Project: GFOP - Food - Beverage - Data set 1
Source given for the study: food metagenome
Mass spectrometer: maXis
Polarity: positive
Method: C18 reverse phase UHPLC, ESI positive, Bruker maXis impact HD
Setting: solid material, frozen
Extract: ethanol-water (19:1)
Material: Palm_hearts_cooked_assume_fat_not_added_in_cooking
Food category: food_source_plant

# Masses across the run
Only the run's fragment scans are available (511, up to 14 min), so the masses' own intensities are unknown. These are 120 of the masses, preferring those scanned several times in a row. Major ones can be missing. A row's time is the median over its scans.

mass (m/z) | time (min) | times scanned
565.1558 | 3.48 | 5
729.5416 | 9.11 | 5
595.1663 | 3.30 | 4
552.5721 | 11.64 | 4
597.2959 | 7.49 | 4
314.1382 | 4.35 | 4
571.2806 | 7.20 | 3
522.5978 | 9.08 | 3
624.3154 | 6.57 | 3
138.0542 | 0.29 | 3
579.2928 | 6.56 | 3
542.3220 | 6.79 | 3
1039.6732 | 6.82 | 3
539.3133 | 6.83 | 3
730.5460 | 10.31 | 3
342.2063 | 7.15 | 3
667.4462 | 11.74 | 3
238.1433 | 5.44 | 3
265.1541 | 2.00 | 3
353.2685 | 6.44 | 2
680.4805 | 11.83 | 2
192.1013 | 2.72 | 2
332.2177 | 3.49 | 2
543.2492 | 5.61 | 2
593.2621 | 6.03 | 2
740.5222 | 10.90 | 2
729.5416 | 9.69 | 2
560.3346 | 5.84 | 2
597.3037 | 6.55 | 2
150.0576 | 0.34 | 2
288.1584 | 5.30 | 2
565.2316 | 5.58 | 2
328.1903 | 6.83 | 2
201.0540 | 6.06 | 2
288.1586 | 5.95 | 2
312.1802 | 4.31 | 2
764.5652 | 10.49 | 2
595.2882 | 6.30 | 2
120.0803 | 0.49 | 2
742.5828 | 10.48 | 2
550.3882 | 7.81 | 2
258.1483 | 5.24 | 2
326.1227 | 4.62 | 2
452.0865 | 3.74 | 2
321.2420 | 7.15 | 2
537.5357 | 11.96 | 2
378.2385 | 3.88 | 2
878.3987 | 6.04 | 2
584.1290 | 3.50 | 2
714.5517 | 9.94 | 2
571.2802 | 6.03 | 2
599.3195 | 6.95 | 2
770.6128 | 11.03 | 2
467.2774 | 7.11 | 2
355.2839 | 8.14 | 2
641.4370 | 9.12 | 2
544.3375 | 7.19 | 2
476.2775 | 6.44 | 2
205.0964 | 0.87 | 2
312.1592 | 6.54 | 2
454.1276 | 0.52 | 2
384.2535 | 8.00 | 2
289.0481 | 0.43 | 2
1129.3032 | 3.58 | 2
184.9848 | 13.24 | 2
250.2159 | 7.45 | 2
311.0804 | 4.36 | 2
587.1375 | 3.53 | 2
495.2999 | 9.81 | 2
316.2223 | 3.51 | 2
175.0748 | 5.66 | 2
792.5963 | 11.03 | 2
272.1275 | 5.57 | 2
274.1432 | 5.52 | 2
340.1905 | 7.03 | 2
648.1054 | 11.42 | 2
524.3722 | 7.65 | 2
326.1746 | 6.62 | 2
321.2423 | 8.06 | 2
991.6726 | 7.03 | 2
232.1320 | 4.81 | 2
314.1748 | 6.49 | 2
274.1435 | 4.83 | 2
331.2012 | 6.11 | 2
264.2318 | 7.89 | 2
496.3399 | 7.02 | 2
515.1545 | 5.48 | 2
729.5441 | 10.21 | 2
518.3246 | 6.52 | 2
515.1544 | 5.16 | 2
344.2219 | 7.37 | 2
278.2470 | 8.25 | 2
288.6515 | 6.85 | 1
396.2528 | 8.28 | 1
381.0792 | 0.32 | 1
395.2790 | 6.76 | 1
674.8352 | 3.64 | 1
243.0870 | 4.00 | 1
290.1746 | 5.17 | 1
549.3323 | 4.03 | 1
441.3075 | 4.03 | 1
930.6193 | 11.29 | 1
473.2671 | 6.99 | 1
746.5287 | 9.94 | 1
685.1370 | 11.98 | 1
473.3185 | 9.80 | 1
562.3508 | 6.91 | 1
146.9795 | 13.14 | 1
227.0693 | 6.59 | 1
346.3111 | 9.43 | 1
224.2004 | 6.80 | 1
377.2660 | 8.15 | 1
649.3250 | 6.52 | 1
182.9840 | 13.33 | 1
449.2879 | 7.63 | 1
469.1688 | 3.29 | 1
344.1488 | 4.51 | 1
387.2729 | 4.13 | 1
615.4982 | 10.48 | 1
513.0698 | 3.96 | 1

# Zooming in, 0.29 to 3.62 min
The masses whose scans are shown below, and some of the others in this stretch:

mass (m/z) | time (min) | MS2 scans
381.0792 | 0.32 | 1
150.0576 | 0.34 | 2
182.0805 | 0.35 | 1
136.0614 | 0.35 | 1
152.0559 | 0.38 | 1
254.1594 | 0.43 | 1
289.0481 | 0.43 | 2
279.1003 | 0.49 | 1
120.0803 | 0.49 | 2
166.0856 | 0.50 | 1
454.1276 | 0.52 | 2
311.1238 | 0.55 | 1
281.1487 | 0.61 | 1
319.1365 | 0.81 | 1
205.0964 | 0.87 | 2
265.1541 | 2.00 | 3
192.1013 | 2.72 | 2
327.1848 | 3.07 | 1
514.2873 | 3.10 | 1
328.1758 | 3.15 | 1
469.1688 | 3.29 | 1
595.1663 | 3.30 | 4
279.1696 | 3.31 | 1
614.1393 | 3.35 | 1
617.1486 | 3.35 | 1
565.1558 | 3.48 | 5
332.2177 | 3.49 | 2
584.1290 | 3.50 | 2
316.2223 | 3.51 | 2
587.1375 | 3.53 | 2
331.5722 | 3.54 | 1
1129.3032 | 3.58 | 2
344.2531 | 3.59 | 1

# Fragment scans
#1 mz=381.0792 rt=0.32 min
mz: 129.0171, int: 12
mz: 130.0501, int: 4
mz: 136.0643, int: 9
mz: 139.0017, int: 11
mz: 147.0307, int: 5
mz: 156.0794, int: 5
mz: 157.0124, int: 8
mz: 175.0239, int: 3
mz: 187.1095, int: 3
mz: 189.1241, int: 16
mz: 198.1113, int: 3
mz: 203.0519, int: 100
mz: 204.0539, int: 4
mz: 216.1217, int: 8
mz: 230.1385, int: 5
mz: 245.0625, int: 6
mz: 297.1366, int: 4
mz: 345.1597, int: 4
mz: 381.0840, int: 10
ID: The ion is C15H18NaO10+. This scan alone may not settle the call.
Peaks:
- 129.0171 C5H5O4+
- 157.0124 C6H5O5+
- 203.0519 C6H12NaO6+
- 245.0625 C8H14NaO7+

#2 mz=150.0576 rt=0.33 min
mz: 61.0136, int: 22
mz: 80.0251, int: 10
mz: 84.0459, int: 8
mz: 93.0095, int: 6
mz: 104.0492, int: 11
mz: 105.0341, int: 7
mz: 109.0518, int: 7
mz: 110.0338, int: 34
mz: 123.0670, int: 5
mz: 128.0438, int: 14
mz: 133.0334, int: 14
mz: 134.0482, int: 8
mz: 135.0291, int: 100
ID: The ion is C5H12NO2S+. This scan alone may not settle the call. Much of the strong signal is not assigned to this ion.

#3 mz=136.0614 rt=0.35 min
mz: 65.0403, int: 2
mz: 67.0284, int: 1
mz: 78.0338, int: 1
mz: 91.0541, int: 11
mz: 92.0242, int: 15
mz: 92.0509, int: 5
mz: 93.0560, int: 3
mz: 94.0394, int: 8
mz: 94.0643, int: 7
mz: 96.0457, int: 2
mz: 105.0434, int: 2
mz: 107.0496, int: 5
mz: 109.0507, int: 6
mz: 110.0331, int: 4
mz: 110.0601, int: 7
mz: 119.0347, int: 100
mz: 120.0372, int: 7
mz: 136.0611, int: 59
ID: The ion is C5H6N5+. Likely class: Imidazopyrimidines. This scan alone may not settle the call.
Peaks:
- 92.0242 C4H2N3+ (loss of CH4N2)
- 94.0394 C4H4N3+ (loss of CH2N2)
- 109.0507 C4H5N4+ (loss of HCN)
- 119.0347 C5H3N4+ (loss of NH3)
- 136.0611 precursor

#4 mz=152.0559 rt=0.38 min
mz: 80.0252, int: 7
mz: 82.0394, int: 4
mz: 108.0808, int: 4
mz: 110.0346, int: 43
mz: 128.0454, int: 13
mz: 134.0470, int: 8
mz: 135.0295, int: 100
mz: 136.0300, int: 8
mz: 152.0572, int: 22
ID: The ion is C5H6N5O+.
Peaks:
- 82.0394 C3H4N3+ (loss of C2H2N2O)
- 110.0346 C4H4N3O+ (loss of CH2N2)
- 135.0295 C5H3N4O+ (loss of NH3)
- 152.0572 precursor

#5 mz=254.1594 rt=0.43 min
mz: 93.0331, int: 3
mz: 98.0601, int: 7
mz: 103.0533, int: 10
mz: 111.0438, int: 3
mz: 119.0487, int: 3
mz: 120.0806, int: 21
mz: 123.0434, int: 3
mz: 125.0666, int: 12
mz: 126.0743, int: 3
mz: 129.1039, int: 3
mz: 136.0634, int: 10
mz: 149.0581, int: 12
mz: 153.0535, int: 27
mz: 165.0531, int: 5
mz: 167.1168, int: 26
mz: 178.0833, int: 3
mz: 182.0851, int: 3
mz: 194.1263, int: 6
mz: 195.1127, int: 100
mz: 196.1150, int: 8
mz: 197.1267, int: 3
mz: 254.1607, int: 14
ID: [M+H]+ of C11H19N5O2; a weak lead is Verpacamide A, NC(N)=NCCCC1NC(=O)C2CCCN2C1=O or something close to it.
Peaks:
- 98.0601 C5H8NO+
- 103.0533 C8H7+
- 120.0806 C8H10N+
- 153.0535 C6H7N3O2+•
- 167.1168 C9H15N2O+ (loss of C2H5N3O)
- 195.1127 C10H15N2O2+ (loss of CH5N3)
- 254.1607 precursor

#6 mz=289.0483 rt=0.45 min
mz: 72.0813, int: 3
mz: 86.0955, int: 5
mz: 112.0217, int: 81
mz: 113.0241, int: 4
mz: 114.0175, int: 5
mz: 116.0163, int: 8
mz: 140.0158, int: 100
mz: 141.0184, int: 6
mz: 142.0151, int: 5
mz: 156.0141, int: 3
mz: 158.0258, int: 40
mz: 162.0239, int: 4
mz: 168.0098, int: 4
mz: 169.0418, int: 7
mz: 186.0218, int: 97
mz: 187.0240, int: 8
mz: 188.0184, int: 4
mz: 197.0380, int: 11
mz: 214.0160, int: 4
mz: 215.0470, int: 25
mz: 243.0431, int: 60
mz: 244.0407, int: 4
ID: Likely formula C10H12N2O6S ([M+H]+, ion C10H13N2O6S+). Likely class: Carboxylic acids and derivatives.
Peaks:
- 112.0217 C5H6NS+
- 114.0175 C4H4NO3+
- 116.0163 C4H6NOS+
- 140.0158 C6H6NOS+
- 158.0258 C6H8NO2S+
- 168.0098 C7H6NO2S+
- 169.0418 C7H9N2OS+
- 186.0218 C7H8NO3S+
- 188.0184 C6H6NO6+
- 197.0380 C8H9N2O2S+ (loss of C2H4O4)
- 214.0160 C8H8NO4S+ (loss of C2H5NO2)
- 215.0470 C8H11N2O3S+ (loss of C2H2O3)
- 243.0431 C9H11N2O4S+ (loss of CH2O2)

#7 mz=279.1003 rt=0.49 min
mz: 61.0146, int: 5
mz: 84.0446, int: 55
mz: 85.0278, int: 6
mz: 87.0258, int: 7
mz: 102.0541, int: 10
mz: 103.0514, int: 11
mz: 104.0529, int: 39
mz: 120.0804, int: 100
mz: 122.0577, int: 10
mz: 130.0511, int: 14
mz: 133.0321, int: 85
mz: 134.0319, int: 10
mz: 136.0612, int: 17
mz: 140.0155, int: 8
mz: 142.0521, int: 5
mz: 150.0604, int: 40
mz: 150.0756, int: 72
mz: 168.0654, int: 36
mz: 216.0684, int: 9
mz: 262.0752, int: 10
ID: Tentatively gamma-Glutamylmethionine, CSCCC(NC(=O)CCC(N)C(=O)O)C(=O)O (C10H18N2O5S, [M+H]+). Likely class: Carboxylic acids and derivatives.
Peaks:
- 84.0446 C4H6NO+
- 85.0278 C4H5O2+
- 87.0258 C4H7S+
- 102.0541 C4H8NO2+
- 104.0529 C4H10NS+
- 120.0804 C8H10N+
- 130.0511 C8H6N2+•
- 133.0321 C5H9O2S+
- 140.0155 C6H6NOS+
- 150.0756 C5H12NO4+
- 168.0654 C8H10NO3+
- 216.0684 C9H14NO3S+ (loss of CH5NO2)
- 262.0752 C10H16NO5S+ (loss of NH3)
Structure candidates for C10H18N2O5S [M+H]+, most likely first:
- gamma-Glutamylmethionine, CSCCC(NC(=O)CCC(N)C(=O)O)C(=O)O 0.67
- something else 0.33

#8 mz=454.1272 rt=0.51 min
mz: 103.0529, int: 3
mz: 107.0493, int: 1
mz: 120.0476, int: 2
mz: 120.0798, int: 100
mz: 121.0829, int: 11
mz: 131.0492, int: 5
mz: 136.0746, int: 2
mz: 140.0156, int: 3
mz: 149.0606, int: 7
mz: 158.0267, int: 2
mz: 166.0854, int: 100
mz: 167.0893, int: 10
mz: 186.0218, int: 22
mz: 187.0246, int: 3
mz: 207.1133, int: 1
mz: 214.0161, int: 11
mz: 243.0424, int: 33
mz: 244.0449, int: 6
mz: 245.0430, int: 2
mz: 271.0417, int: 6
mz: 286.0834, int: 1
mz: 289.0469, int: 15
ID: Small ions: 120.0798 C8H10N+. Ranked ion formulas (unconfirmed): C19H24N3O8S+ 0.24.

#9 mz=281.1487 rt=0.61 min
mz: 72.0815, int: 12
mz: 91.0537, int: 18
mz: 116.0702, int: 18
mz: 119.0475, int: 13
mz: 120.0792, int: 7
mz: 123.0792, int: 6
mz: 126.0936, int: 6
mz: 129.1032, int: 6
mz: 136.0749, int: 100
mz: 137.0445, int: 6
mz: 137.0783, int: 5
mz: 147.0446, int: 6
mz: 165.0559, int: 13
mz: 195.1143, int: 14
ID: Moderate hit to Tyrosyl-Valine, CC(C)C(NC(=O)C(N)Cc1ccc(O)cc1)C(=O)O; C14H20N2O4 as [M+H]+. The formula is firmer than the structure. (Carboxylic acids and derivatives).
Peaks:
- 72.0815 C4H10N+
- 91.0537 C7H7+
- 116.0702 C5H10NO2+
- 119.0475 C8H7O+
- 123.0792 C8H11O+
- 136.0749 C8H10NO+
- 165.0559 C12H7N+•

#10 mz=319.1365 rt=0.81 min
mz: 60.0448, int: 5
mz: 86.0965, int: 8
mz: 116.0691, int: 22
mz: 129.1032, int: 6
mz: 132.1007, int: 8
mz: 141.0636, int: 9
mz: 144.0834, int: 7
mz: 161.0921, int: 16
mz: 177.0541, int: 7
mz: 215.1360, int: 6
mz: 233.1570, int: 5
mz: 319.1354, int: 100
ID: Small ions: 116.0691 C5H10NO2+, 86.0965 C5H12N+, 60.0448 C2H6NO+.

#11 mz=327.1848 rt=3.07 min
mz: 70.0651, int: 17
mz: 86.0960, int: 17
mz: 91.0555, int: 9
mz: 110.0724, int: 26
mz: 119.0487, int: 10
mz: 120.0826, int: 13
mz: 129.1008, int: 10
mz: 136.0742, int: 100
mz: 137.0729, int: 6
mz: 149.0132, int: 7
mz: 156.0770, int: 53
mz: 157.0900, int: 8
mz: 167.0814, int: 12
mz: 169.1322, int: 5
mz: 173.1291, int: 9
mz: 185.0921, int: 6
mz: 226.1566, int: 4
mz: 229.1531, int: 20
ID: Small ions: 86.0960 C5H12N+, 70.0651 C4H8N+.

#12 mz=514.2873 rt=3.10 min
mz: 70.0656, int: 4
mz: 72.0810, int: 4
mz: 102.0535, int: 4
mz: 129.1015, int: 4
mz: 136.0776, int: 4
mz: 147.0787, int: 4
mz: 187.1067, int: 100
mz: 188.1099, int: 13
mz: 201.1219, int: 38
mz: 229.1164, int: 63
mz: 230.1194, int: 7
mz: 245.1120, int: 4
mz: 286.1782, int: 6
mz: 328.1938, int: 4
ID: Ion formula probably C23H40N5O8+.
Peaks:
- 70.0656 C4H8N+
- 72.0810 C4H10N+
- 187.1067 C8H15N2O3+
- 201.1219 C9H17N2O3+
- 229.1164 C10H17N2O4+
- 245.1120 C10H17N2O5+
- 286.1782 C18H24NO2+

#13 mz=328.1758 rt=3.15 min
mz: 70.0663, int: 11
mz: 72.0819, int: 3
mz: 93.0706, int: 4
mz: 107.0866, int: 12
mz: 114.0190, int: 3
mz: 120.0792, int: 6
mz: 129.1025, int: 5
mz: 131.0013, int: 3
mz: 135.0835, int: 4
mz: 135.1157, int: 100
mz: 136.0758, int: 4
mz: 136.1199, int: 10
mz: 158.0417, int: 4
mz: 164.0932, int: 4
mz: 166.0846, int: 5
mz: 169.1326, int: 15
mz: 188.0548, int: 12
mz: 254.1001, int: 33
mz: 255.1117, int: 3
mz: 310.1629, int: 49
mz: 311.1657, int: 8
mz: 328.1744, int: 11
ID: Likely formula C16H25NO6 ([M+H]+, ion C16H26NO6+).
Peaks:
- 120.0792 C8H10N+
- 135.1157 C10H15+
- 136.0758 C8H10NO+
- 166.0846 C9H12NO2+
- 188.0548 C7H10NO5+
- 254.1001 C12H16NO5+ (loss of C4H10O)
- 310.1629 C16H24NO5+ (loss of H2O)
- 328.1744 precursor

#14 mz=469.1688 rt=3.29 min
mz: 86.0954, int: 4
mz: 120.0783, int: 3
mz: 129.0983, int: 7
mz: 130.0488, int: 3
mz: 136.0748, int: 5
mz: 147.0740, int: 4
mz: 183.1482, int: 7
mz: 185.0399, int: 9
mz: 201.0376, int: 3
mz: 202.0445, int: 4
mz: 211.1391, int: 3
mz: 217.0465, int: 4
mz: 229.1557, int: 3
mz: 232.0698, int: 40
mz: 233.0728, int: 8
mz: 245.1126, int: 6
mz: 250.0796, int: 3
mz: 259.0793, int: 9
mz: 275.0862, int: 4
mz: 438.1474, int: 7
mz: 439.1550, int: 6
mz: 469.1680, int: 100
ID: [M+Na]+ of C20H30O11; a weak lead is COc1cc(C=CCO)cc(OC)c1OC(CO)COC1OC(CO)C(O)C(O)C1O or something close to it. Likely class: Organooxygen compounds. This scan alone may not settle the call.
Peaks:
- 185.0399 C6H10NaO5+
- 217.0465 C10H10NaO4+
- 229.1557 C14H22NaO+
- 232.0698 C11H13NaO4+•
- 245.1126 C13H18NaO3+
- 275.0862 C13H16NaO5+
- 438.1474 C19H27NaO10+•
- 439.1550 C19H28NaO10+ (loss of CH2O)
- 469.1680 precursor

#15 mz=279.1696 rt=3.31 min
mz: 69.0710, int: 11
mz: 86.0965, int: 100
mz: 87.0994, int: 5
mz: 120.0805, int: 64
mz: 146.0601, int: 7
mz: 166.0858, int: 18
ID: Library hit: H-Leu-Phe-OH; C15H22N2O3; [M+H]+; CC(C)CC(N)C(=O)NC(Cc1ccccc1)C(=O)O. A positional isomer or stereoisomer could give the same spectrum. Class: Carboxylic acids and derivatives.
Peaks:
- 86.0965 C5H12N+
- 120.0805 C8H10N+
- 166.0858 C9H12NO2+

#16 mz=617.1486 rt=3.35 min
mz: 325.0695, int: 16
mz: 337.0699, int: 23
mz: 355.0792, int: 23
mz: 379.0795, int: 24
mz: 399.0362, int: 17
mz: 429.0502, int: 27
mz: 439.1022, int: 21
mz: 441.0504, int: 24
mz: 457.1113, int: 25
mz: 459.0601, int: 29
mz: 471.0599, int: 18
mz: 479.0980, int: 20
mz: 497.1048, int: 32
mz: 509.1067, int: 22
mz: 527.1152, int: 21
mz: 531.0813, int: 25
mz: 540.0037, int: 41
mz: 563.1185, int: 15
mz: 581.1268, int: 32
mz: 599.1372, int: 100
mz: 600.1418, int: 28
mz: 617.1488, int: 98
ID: [M+Na]+ of C27H30O15; a weak lead is Vicenin 2, O=c1cc(-c2ccc(O)cc2)oc2c(C3OC(CO)C(O)C(O)C3O)c(O)c(C3OC(CO)C(O)C(O)C3O)c(O)c12 or something close to it.
Peaks:
- 337.0699 C19H13O6+
- 599.1372 C27H28NaO14+ (loss of H2O)
- 617.1488 precursor
Structure candidates for C27H30O15 [M+Na]+, most likely first:
- Vicenin 2, O=c1cc(-c2ccc(O)cc2)oc2c(C3OC(CO)C(O)C(O)C3O)c(O)c(C3OC(CO)C(O)C(O)C3O)c(O)c12 0.38
- something else 0.62

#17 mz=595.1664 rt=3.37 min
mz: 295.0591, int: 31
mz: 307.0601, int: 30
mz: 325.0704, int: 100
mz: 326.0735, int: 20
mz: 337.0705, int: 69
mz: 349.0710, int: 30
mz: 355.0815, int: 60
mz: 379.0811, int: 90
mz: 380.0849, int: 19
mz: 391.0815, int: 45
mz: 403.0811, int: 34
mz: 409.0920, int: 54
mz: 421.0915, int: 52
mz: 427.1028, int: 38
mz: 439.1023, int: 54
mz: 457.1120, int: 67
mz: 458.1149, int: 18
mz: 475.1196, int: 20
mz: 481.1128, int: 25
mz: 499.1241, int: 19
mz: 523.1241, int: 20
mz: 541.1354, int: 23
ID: Elutes with scan 16, and together they fit one molecule, C27H30O15, as [M+Na]+ there and [M+H]+ here. Vicenin 2, C27H30O15, [M+H]+, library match (level 2). SMILES Oc1ccc(-c2cc(=O)c3c(O)c(C4OC(CO)C(O)C(O)C4O)c(O)c(C4OC(CO)C(O)C(O)C4O)c3o2)cc1 The isomer 5,7-dihydroxy-3-(4-hydroxyphenyl)-6,8-bis[3,4,5-trihydroxy-6-(hydroxymethyl)oxan-2-yl]chromen-4-one (O=c1c(-c2ccc(O)cc2)coc2c(C3OC(CO)C(O)C(O)C3O)c(O)c(C3OC(CO)C(O)C(O)C3O)c(O)c12) fits about as well.
Peaks:
- 295.0591 C17H11O5+
- 307.0601 C18H11O5+
- 325.0704 C18H13O6+
- 337.0705 C19H13O6+
- 355.0815 C19H15O7+
- 427.1028 C22H19O9+
- 457.1120 C23H21O10+
- 475.1196 C23H23O11+
- 481.1128 C25H21O10+
- 499.1241 C25H23O11+
- 523.1241 C27H23O11+
- 541.1354 C27H25O12+ (loss of 3 H2O)

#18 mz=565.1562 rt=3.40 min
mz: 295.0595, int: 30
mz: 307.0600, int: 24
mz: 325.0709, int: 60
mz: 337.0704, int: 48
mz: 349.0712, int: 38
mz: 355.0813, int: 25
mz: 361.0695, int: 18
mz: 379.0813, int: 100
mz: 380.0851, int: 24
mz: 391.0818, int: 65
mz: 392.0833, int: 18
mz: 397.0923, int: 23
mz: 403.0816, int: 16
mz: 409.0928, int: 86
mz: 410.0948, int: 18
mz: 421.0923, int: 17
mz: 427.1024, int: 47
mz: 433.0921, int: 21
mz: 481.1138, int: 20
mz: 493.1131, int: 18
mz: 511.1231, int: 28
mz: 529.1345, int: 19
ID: Putatively Isoschaftoside (C26H28O14, [M+H]+): c1cc(-c2cc(=O)c3c(O)c(C4OCC(O)C(O)C4O)c(O)c(C4OC(CO)C(O)C(O)C4O)c3o2)ccc1O.
Peaks:
- 295.0595 C17H11O5+
- 307.0600 C18H11O5+
- 325.0709 C18H13O6+
- 337.0704 C19H13O6+
- 355.0813 C19H15O7+
- 397.0923 C21H17O8+
- 403.0816 C23H15O7+
- 409.0928 C15H21O13+
- 421.0923 C23H17O8+
- 427.1024 C22H19O9+
- 433.0921 C24H17O8+
- 481.1138 C25H21O10+
- 493.1131 C26H21O10+
- 511.1231 C26H23O11+ (loss of 3 H2O)
- 529.1345 C26H25O12+ (loss of 2 H2O)

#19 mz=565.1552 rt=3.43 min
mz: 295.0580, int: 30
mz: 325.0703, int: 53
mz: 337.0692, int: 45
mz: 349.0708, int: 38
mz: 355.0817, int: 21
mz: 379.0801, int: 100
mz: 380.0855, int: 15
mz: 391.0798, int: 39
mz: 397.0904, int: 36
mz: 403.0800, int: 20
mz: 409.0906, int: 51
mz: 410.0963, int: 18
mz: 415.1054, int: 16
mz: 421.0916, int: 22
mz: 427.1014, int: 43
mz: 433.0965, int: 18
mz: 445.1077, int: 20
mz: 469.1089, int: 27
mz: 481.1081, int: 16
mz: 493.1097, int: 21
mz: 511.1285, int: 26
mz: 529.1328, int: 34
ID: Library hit: Isoschaftoside; C26H28O14; [M+H]+; O=c1cc(-c2ccc(O)cc2)oc2c(C3OC(CO)C(O)C(O)C3O)c(O)c(C3OCC(O)C(O)C3O)c(O)c12. The spectrum does not separate it from Schaftoside (O=c1cc(-c2ccc(O)cc2)oc2c(C3OCC(O)C(O)C3O)c(O)c(C3OC(CO)C(O)C(O)C3O)c(O)c12).
Peaks:
- 295.0580 C17H11O5+
- 325.0703 C18H13O6+
- 337.0692 C19H13O6+
- 355.0817 C19H15O7+
- 397.0904 C21H17O8+
- 403.0800 C23H15O7+
- 421.0916 C23H17O8+
- 427.1014 C22H19O9+
- 433.0965 C17H21O13+
- 445.1077 C22H21O10+
- 469.1089 C24H21O10+
- 493.1097 C26H21O10+
- 529.1328 C26H25O12+ (loss of 2 H2O)

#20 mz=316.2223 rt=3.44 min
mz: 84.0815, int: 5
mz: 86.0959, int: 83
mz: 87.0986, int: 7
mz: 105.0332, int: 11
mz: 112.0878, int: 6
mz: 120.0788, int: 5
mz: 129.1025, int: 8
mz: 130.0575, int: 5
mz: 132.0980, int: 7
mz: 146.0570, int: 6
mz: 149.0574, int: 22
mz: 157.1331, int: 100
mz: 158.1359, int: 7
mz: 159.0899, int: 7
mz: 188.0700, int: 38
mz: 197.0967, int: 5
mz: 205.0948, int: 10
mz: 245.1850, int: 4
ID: Likely formula C15H29N3O4 ([M+H]+, ion C15H30N3O4+). This scan alone may not settle the call.
Peaks:
- 84.0815 C5H10N+
- 86.0959 C5H12N+
- 105.0332 C7H5O+
- 129.1025 C6H13N2O+
- 149.0574 C7H7N3O+•
- 157.1331 C8H17N2O+
- 159.0899 C10H11N2+
- 245.1850 C12H25N2O3+ (loss of C3H5NO)
Structure candidates for C15H29N3O4 [M+H]+, most likely first:
- Ala-Leu-Leu, CC(C)CC(NC(=O)C(CC(C)C)NC(=O)C(C)N)C(=O)O 0.10
- Ala-Leu-Ile, CCC(C)C(NC(=O)C(CC(C)C)NC(=O)C(C)N)C(=O)O 0.04
- Ala-Ile-Ile, CCC(C)C(NC(=O)C(NC(=O)C(C)N)C(C)CC)C(=O)O 0.03
- Ala-Ile-Leu, CCC(C)C(NC(=O)C(C)N)C(=O)NC(CC(C)C)C(=O)O 0.03
- something else 0.80

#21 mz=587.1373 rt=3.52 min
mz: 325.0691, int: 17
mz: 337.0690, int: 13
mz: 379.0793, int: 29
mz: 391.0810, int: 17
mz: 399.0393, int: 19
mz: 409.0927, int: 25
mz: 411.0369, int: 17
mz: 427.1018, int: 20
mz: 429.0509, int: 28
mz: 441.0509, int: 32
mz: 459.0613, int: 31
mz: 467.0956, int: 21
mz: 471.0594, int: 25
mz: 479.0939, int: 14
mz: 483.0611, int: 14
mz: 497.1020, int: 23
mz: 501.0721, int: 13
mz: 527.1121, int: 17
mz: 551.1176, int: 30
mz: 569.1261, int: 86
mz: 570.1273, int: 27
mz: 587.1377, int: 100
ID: Appears at about the same time as scan 18, and the two masses fit one molecule, C26H28O14, as [M+H]+ there and [M+Na]+ here. So this ion is probably C26H28NaO14+.
Peaks:
- 391.0810 C13H20NaO12+
- 527.1121 C24H24NaO12+ (loss of C2H4O2)
- 569.1261 C26H26NaO13+ (loss of H2O)
- 587.1377 precursor
Structure candidates for C26H28O14 [M+Na]+, most likely first:
- Schaftoside, O=c1cc(-c2ccc(O)cc2)oc2c(C3OCC(O)C(O)C3O)c(O)c(C3OC(CO)C(O)C(O)C3O)c(O)c12 0.08
- Isoschaftoside, O=c1cc(-c2ccc(O)cc2)oc2c(C3OC(CO)C(O)C(O)C3O)c(O)c(C3OCC(O)C(O)C3O)c(O)c12 0.06
- Apigenin 6-C-glucoside 8-C-arabinoside, O=c1cc(-c2ccc(O)cc2)oc2c(C3OC(CO)C(O)C3O)c(O)c(C3OC(CO)C(O)C(O)C3O)c(O)c12 0.03
- something else 0.83

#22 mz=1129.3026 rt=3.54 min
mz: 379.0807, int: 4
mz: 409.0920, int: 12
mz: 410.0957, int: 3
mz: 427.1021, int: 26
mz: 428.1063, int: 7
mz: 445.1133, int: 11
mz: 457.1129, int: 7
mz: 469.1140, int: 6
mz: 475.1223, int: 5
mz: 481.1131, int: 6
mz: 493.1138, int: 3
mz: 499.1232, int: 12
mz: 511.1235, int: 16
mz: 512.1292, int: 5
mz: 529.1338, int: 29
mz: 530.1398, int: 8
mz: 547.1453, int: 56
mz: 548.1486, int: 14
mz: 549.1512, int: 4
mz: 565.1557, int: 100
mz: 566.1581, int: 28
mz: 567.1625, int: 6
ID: The ion is C52H57O28+. This ion alone may not settle the call. Much of the strong signal is not assigned to this ion.

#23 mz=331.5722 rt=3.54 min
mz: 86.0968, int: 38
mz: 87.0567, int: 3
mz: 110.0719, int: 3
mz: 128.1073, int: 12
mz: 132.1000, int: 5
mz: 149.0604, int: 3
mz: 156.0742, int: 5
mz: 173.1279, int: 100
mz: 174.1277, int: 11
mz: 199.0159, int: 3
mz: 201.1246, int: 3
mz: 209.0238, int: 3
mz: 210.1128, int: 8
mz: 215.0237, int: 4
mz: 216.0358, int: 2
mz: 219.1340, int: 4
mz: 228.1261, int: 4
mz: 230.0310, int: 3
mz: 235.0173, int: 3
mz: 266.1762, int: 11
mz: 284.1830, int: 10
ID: Small ions: 128.1073 C7H14NO+, 86.0968 C5H12N+.

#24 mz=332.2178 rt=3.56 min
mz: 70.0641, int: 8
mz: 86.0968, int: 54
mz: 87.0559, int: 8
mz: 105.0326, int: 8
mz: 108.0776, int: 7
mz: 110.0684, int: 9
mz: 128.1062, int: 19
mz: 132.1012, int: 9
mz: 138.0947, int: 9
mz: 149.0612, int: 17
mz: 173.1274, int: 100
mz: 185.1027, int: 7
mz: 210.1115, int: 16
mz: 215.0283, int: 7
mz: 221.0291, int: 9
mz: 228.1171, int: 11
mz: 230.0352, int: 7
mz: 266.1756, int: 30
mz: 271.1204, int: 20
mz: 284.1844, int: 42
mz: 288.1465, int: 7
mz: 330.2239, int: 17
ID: Ion formula probably C15H30N3O5+.
Peaks:
- 70.0641 C4H8N+
- 86.0968 C5H12N+
- 87.0559 C3H7N2O+
- 105.0326 C7H5O+
- 128.1062 C7H14NO+
- 132.1012 C6H14NO2+
- 173.1274 C8H17N2O2+
Structure candidates for C15H29N3O5 [M+H]+, most likely first:
- Ser-Leu-Leu, CC(C)CC(NC(=O)C(CC(C)C)NC(=O)C(N)CO)C(=O)O 0.19
- Ser-Ile-Ile, CCC(C)C(NC(=O)C(NC(=O)C(N)CO)C(C)CC)C(=O)O 0.17
- Ser-Ile-Leu, CCC(C)C(NC(=O)C(N)CO)C(=O)NC(CC(C)C)C(=O)O 0.08
- Ser-Leu-Ile, CCC(C)C(NC(=O)C(CC(C)C)NC(=O)C(N)CO)C(=O)O 0.06
- Thr-Val-Ile, CCC(C)C(NC(=O)C(NC(=O)C(N)C(C)O)C(C)C)C(=O)O 0.04
- something else 0.46

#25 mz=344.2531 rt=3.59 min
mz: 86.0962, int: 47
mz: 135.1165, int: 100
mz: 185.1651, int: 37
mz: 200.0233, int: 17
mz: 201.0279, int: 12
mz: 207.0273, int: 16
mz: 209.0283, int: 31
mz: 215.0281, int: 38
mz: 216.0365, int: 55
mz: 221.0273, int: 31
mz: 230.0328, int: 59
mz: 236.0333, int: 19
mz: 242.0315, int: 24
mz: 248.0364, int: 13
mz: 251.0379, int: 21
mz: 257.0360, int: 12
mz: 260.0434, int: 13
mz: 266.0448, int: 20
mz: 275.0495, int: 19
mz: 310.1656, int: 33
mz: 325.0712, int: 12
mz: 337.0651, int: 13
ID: Ion formula probably C17H34N3O4+. This scan alone may not settle the call. Much of the strong signal is not assigned to this ion.

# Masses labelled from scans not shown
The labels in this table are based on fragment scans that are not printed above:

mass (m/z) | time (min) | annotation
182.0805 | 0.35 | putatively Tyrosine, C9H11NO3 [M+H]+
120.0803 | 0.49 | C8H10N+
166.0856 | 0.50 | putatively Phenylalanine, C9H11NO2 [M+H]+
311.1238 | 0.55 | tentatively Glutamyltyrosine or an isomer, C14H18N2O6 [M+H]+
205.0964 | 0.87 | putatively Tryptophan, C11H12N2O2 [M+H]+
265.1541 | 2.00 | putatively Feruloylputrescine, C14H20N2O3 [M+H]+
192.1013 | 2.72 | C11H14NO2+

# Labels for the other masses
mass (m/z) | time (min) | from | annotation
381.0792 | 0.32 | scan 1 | probably C15H18NaO10+
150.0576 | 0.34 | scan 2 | probably C5H12NO2S+ (the spectrum may be mixed)
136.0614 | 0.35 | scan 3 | probably C5H6N5+
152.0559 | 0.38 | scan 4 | C5H6N5O+
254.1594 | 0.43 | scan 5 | tentatively Verpacamide A or an isomer, C11H19N5O2 [M+H]+
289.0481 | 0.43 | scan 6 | probably C10H12N2O6S [M+H]+
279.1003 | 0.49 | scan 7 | tentatively gamma-Glutamylmethionine, C10H18N2O5S [M+H]+
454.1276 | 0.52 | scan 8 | unlabelled
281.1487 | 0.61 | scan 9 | tentatively Tyrosyl-Valine or an isomer, C14H20N2O4 [M+H]+
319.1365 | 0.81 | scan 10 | unlabelled
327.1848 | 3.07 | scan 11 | unlabelled
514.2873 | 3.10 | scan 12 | tentatively C23H40N5O8+
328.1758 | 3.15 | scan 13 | probably C16H25NO6 [M+H]+
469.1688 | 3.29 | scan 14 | tentatively COc1cc(C=CCO)cc(OC)c1OC(CO)COC1OC(CO)C(O)C(O)C1O or an isomer, C20H30O11 [M+Na]+
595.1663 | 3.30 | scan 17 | putatively Vicenin 2 or an isomer, C27H30O15 [M+H]+
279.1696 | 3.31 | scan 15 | putatively H-Leu-Phe-OH or an isomer, C15H22N2O3 [M+H]+
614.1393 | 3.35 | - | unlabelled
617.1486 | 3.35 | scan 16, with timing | probably [M+Na]+ of the molecule that gives 595.1663 (putatively Vicenin 2 or an isomer)
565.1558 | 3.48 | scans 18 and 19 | putatively Isoschaftoside, C26H28O14 [M+H]+
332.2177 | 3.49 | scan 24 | tentatively C15H30N3O5+
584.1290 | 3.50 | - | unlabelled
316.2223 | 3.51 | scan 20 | probably C15H29N3O4 [M+H]+
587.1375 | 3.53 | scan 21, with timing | probably [M+Na]+ of the molecule that gives 565.1558 (putatively Isoschaftoside)
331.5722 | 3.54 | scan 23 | unlabelled
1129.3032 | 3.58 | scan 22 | probably C52H57O28+ (the spectrum may be mixed)
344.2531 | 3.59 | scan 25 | tentatively C17H34N3O4+ (the spectrum may be mixed)

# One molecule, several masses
- At 3.30 min, 2 masses probably come from one molecule, putatively Vicenin 2 or an isomer (C27H30O15): 595.1663 [M+H]+ and 617.1486 [M+Na]+.
- At 3.48 min, 2 masses probably come from one molecule, putatively Isoschaftoside (C26H28O14): 565.1558 [M+H]+ and 587.1375 [M+Na]+.